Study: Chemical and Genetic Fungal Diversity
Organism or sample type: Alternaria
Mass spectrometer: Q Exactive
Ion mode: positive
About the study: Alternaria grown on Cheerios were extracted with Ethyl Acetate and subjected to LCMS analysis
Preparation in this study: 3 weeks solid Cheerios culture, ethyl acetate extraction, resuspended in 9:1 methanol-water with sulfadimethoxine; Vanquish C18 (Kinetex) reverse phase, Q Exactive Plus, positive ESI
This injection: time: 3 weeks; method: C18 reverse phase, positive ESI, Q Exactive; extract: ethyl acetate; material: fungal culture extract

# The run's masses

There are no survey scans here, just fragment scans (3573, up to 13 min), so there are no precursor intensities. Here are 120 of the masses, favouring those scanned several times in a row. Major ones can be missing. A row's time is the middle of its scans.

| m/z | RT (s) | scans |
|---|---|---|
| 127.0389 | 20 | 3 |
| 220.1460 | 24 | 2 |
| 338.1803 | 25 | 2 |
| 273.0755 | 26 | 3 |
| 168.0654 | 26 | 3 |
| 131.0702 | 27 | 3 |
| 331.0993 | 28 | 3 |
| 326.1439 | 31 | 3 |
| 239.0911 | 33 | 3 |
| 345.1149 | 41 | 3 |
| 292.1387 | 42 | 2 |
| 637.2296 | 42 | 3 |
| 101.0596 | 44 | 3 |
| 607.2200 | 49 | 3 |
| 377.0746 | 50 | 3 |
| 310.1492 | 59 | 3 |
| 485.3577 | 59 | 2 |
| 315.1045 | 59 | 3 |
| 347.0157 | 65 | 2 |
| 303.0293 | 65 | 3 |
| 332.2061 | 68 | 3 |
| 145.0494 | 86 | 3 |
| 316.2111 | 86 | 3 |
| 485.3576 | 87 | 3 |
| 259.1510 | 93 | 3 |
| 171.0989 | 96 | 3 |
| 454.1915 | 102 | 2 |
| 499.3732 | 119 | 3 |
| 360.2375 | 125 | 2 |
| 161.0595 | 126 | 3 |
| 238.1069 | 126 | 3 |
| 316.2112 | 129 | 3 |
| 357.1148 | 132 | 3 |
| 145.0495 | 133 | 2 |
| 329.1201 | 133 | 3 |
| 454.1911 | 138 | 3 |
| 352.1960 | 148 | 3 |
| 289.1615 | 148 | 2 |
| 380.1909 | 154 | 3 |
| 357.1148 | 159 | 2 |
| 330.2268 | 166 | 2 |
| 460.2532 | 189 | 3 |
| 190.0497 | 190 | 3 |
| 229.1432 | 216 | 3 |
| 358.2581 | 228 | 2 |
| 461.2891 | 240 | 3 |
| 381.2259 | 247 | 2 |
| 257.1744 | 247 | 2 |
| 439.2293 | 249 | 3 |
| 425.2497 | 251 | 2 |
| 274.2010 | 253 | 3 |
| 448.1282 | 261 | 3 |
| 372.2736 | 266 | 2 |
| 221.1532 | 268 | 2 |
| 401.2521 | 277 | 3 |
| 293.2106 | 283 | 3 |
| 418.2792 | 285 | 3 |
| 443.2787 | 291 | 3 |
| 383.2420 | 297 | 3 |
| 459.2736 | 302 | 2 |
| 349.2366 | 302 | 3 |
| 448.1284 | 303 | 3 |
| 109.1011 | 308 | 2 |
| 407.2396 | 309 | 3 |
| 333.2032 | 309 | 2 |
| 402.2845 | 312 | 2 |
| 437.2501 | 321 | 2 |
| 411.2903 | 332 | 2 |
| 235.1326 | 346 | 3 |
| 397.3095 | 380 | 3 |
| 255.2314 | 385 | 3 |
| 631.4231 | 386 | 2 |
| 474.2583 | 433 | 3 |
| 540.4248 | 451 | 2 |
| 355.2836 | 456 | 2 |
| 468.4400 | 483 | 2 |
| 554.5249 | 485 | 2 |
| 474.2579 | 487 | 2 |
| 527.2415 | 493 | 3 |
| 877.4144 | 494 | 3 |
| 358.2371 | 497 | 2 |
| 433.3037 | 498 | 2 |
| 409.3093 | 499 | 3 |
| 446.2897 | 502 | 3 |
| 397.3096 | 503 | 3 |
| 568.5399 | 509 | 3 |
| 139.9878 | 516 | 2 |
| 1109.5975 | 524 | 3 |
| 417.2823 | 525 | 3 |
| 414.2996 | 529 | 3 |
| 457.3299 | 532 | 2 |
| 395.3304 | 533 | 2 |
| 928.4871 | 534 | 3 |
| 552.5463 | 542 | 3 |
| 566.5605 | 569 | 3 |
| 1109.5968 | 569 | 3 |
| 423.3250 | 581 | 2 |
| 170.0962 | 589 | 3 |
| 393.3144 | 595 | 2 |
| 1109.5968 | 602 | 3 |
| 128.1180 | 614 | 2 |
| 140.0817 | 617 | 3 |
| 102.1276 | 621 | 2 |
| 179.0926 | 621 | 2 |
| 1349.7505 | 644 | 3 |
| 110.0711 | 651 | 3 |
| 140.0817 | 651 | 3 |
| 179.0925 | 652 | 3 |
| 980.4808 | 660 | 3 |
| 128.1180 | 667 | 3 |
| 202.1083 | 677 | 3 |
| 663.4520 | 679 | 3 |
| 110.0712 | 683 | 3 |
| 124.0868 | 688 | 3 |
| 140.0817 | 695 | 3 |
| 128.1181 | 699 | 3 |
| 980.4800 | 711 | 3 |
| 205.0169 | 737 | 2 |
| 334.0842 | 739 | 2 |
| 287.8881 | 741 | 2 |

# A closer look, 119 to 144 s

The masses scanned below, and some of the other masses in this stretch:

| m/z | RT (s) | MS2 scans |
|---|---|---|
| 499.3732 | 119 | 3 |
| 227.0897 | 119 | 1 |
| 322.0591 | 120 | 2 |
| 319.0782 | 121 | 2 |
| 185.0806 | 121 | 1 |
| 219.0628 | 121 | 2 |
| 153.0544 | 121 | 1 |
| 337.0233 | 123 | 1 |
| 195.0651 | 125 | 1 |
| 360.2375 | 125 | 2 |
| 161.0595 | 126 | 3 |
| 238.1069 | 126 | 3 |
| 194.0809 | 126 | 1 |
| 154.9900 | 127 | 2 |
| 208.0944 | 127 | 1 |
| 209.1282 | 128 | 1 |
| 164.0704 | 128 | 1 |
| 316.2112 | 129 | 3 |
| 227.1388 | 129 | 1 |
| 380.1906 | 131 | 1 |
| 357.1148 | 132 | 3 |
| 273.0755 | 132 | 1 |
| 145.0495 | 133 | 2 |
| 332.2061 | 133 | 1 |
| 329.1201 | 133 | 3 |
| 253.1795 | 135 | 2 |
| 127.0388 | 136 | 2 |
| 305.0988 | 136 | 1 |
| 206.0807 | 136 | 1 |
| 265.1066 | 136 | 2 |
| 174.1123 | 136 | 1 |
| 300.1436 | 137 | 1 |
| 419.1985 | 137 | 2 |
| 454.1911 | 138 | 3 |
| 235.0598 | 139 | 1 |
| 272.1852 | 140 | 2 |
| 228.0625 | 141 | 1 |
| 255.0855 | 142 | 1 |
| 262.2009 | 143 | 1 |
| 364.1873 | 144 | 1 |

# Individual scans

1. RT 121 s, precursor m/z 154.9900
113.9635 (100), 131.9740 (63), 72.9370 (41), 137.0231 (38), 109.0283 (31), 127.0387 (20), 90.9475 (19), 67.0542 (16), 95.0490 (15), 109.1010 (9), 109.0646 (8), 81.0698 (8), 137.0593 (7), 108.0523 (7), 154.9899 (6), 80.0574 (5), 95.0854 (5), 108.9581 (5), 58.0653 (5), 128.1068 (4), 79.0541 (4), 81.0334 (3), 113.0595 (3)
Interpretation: Reads as iron adduct ion (FeC4H7N2O+). Estimated probability 0.93.

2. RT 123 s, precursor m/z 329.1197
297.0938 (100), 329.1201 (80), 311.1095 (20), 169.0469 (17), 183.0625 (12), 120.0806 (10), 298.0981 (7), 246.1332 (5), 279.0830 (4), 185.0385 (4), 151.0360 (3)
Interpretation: Ion C13H22NaO8+, likely [M+Na]+ of C13H22O8; structure open. Estimated probability 0.97.

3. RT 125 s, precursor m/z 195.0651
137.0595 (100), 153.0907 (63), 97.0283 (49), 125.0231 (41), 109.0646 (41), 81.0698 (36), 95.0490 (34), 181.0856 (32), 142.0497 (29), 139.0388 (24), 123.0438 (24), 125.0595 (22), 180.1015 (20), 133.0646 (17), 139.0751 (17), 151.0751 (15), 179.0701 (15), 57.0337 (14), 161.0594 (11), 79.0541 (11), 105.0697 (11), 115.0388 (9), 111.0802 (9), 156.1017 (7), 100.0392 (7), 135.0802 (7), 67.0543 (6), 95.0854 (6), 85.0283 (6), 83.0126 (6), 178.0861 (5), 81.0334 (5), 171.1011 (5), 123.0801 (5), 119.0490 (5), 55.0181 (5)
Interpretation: Fragment formulas: 137.0595 C8H9O2+, 97.0283 C5H5O2+. Ion C10H11O4+, likely [M+H]+ of C10H10O4; structure open. Estimated probability 0.78.

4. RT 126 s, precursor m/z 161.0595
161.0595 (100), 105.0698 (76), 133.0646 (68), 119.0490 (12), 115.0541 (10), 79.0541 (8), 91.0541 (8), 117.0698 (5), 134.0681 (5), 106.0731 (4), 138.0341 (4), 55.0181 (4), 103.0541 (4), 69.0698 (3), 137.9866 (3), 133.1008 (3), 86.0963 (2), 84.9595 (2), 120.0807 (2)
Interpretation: Assigned product ions: 133.0646 C9H9O+, 119.0490 C8H7O+, 115.0541 C9H7+, 105.0698 C8H9+. Composition C10H9O2+; not identified further. Estimated probability 1.00.

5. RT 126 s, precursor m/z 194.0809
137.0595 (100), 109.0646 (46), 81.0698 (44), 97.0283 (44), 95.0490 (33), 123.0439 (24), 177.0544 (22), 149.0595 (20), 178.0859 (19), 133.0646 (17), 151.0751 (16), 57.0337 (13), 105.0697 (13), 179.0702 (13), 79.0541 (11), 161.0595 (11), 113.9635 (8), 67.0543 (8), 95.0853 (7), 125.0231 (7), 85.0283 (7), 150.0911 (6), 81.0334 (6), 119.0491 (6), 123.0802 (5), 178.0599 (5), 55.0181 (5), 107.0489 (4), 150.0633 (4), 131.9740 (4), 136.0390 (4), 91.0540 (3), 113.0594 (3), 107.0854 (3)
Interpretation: Fragment formulas: 137.0595 C8H9O2+, 109.0646 C7H9O+, 81.0698 C6H9+. Composition C10H12NO3+; not identified further. Estimated probability 0.96.

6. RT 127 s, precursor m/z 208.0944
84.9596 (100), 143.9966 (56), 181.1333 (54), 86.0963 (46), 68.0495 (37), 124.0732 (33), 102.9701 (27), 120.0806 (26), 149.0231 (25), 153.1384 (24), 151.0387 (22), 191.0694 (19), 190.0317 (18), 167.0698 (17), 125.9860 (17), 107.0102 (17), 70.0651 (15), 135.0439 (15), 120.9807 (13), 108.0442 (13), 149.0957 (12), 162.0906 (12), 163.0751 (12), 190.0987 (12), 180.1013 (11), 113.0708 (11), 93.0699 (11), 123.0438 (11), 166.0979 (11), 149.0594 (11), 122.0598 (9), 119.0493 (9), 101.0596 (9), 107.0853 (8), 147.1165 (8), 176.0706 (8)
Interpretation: Composition C9H15NNaO3+; not identified further. This ion alone may not settle the call.

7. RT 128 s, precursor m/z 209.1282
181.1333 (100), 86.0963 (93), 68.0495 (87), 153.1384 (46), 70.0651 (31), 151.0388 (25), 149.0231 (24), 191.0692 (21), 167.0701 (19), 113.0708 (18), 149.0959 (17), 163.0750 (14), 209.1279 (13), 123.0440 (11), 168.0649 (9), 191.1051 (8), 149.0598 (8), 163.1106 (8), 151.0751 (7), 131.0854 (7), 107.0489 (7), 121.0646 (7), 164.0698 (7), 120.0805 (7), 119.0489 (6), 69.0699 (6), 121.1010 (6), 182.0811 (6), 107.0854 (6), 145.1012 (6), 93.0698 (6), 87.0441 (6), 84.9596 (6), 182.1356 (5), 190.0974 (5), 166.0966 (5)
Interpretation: Best ion formula, uncertain: C11H17N2O2+. A better scan would help confirm this. Estimated probability 0.81.

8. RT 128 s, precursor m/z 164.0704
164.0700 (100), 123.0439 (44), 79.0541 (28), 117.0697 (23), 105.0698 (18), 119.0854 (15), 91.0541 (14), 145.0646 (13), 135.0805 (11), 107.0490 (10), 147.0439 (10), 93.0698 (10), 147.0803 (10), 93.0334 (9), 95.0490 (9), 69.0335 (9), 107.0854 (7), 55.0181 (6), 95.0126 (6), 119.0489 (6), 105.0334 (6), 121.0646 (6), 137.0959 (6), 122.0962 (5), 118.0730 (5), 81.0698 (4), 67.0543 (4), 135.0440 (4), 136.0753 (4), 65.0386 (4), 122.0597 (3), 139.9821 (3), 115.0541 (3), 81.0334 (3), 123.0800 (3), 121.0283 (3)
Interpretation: Fragment formulas: 123.0439 C7H7O2+, 105.0698 C8H9+, 79.0541 C6H7+. Composition C9H10NO2+; not identified further. Estimated probability 0.97.

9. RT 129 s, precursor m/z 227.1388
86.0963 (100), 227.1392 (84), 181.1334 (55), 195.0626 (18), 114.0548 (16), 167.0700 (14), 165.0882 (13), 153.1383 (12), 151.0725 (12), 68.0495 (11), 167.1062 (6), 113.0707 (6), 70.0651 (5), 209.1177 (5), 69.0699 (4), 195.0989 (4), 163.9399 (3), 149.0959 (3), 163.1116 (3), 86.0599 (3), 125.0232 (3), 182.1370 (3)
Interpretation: Fragment formulas: 181.1334 C10H17N2O+, 86.0963 C5H12N+. Ion C11H19N2O3+, likely [M+H]+ of C11H18N2O3; structure open. Estimated probability 0.87.
Structure candidates for C11H18N2O3 [M+H]+, most likely first: CC(C)CC1NC(=O)C2C(O)CCN2C1=O: 0.06; CCC(C)C1NC(=O)C2C(O)CCN2C1=O: 0.06; CC(C)CC1N=C(O)C2CCC(O)N2C1=O: 0.05; Staphyloamide A, CCC(C)C1NC(=O)C2(O)CCCN2C1=O: 0.04; other: 0.79

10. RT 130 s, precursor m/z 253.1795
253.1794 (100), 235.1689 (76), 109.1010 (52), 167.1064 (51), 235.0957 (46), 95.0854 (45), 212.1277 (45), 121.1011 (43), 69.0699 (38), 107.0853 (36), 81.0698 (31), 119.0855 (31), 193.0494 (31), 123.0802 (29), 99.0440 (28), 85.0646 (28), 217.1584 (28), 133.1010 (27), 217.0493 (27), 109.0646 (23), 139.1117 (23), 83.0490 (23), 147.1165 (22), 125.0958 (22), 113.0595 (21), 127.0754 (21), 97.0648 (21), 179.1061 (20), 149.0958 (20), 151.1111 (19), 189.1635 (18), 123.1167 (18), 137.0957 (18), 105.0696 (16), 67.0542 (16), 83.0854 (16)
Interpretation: Peaks explained: 235.1689 C15H23O2+, 167.1064 C10H15O2+, 109.1010 C8H13+, 107.0853 C8H11+, 95.0854 C7H11+, 69.0699 C5H9+. Composition C15H25O3+; not identified further. Estimated probability 1.00.

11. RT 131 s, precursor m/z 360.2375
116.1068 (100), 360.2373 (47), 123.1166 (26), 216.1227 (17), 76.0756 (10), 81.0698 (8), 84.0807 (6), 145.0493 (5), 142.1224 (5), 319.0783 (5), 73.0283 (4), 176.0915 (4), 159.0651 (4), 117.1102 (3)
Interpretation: Ion C18H34NO6+, likely [M+H]+ of C18H33NO6; structure open. Estimated probability 0.95.

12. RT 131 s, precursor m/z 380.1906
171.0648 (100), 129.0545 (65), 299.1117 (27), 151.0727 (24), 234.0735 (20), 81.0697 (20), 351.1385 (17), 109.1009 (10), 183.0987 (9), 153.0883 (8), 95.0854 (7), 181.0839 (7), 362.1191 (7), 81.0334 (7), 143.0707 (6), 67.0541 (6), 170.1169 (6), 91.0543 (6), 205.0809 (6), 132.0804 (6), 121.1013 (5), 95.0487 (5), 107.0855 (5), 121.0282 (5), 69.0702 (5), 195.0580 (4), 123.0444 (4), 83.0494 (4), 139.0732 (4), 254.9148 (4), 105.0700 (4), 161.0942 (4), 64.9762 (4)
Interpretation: Fragment formulas: 299.1117 C14H19O7+, 171.0648 C8H11O4+, 129.0545 C6H9O3+, 81.0697 C6H9+. Best ion formula, uncertain: C16H30NO9+. Estimated probability 0.68.

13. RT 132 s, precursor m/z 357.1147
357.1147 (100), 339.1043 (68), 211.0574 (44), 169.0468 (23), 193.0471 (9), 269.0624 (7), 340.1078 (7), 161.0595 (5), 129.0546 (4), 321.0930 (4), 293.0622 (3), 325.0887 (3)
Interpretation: Ion C14H22NaO9+, likely [M+Na]+ of C14H22O9; structure open. Estimated probability 0.97.

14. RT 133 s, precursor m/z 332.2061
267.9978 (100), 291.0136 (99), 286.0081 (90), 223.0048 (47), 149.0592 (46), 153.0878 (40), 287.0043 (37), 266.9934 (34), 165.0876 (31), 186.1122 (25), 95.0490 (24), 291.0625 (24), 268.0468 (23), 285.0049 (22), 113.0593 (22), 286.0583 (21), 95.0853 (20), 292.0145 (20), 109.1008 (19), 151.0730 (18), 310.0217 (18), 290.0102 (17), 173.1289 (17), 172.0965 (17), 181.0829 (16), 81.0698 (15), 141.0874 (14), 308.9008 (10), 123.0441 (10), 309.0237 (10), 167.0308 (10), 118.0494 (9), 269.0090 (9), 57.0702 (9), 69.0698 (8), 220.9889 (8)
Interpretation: Best ion formula, uncertain: C16H30NO6+. A better scan would help confirm this. Some main peaks are unassigned, so the spectrum may be mixed.

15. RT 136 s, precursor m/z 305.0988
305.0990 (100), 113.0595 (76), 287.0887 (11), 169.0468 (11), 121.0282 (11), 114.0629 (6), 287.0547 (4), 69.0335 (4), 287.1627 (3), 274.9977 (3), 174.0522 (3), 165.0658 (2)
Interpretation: Assigned ions: 287.0887 C14H16NaO5+, 169.0468 C6H10NaO4+, 121.0282 C7H5O2+, 113.0595 C6H9O2+, 69.0335 C4H5O+. Ion C14H18NaO6+, likely [M+Na]+ of C14H18O6; structure open. Estimated probability 0.90.

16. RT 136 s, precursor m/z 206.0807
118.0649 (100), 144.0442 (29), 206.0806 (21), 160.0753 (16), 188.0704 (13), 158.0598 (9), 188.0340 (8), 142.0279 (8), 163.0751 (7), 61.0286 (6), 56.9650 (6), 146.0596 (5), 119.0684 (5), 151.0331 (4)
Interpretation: Fragments: 144.0442 C9H6NO+, 118.0649 C8H8N+. Tentatively 1-(3-indolyl)-2R,3-dihydroxypropan-1-one, O=C(c1c[nH]c2ccccc12)C(O)CO (C11H11NO3, [M+H]+). Estimated probability 0.68. Likely class: Indoles and derivatives.
Structure candidates for C11H11NO3 [M+H]+, most likely first: 1-(3-indolyl)-2R,3-dihydroxypropan-1-one, O=C(c1c[nH]c2ccccc12)C(O)CO: 0.68; other: 0.32

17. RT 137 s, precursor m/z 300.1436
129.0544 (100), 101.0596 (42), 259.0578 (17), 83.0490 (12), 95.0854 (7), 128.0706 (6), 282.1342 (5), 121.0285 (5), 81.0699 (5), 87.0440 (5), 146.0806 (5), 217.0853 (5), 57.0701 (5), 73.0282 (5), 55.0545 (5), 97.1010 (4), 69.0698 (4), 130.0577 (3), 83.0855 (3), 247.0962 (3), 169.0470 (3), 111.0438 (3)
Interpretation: Comes out with scan 15, and the two masses fit one molecule, C14H18O6, as [M+Na]+ there and [M+NH4]+ here. That would make the ion C14H22NO6+.

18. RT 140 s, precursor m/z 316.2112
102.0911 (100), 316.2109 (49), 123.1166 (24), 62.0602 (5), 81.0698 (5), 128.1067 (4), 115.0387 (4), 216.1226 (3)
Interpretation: Fragment formulas: 123.1166 C9H15+, 102.0911 C5H12NO+. Ion C16H30NO5+, likely [M+H]+ of C16H29NO5; structure open. Estimated probability 0.91. Likely class: Fatty Acyls.
Structure candidates for C16H29NO5 [M+H]+, most likely first: COC(=O)CCC(=O)OCCN1C(C)(C)CC(O)CC1(C)C: 0.11; CC1(C)CC(OC(=O)CCCC(=O)O)CC(C)(C)N1CCO (in silico): 0.03; COC(=O)CCC(=O)OC1CC(C)(C)N(CCO)C(C)(C)C1 (in silico): 0.03; other: 0.83

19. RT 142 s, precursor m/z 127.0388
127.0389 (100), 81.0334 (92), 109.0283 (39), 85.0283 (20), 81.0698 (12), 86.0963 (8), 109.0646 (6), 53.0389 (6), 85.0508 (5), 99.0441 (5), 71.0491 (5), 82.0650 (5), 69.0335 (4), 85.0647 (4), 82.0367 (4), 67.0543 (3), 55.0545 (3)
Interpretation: Assigned product ions: 109.0283 C6H5O2+, 85.0283 C4H5O2+, 81.0334 C5H5O+, 53.0389 C4H5+. Composition C6H7O3+; not identified further. Estimated probability 1.00.

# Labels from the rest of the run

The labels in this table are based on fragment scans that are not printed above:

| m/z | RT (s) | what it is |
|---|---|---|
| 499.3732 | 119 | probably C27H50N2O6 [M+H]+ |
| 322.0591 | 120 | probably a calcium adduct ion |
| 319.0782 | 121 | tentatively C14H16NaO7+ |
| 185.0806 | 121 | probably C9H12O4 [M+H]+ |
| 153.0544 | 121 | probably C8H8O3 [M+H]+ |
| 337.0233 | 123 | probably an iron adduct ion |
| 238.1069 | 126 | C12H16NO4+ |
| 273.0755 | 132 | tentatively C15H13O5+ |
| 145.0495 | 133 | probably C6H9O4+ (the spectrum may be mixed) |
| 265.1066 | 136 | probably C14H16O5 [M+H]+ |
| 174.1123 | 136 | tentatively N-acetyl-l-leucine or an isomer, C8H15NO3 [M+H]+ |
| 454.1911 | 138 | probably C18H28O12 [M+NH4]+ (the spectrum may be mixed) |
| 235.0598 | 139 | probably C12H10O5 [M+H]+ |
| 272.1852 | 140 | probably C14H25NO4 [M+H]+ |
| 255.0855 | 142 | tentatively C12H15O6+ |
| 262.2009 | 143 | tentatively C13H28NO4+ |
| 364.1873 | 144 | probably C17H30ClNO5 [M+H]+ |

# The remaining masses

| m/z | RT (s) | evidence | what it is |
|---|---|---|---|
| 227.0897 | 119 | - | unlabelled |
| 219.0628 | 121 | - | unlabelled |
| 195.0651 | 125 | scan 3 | probably C10H10O4 [M+H]+ |
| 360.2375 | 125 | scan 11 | probably C18H33NO6 [M+H]+ |
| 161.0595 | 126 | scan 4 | C10H9O2+ |
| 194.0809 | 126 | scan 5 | C10H12NO3+ |
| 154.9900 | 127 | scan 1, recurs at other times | probably an iron adduct ion (perhaps background, or a peak's tail) |
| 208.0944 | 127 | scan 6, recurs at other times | probably C9H15NNaO3+ (perhaps background, or a peak's tail) |
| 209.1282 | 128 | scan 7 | tentatively C11H17N2O2+ |
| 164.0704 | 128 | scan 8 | C9H10NO2+ |
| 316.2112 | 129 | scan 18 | probably C16H29NO5 [M+H]+ |
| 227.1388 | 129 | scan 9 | probably C11H18N2O3 [M+H]+ |
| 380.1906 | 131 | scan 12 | tentatively C16H30NO9+ |
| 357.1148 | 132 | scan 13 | probably C14H22O9 [M+Na]+ |
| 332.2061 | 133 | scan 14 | tentatively C16H30NO6+ (the spectrum may be mixed) |
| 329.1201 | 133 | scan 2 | probably C13H22O8 [M+Na]+ |
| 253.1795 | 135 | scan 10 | C15H25O3+ |
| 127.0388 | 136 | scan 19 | C6H7O3+ |
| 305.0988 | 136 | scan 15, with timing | probably [M+Na]+ of the molecule that gives 300.1436 (C14H18O6) |
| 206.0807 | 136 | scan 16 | tentatively 1-(3-indolyl)-2R,3-dihydroxypropan-1-one, C11H11NO3 [M+H]+ |
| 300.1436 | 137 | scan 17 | probably C14H18O6 [M+NH4]+ |
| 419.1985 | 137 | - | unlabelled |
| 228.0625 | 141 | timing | probably [M+Na]+ of the molecule that gives 206.0807 (tentatively 1-(3-indolyl)-2R,3-dihydroxypropan-1-one) |

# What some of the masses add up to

- At 136 s, 2 masses probably come from one molecule, tentatively 1-(3-indolyl)-2R,3-dihydroxypropan-1-one (C11H11NO3): 206.0807 [M+H]+ and 228.0625 [M+Na]+.
- At 137 s, 2 masses probably come from one molecule, C14H18O6: 300.1436 [M+NH4]+ and 305.0988 [M+Na]+.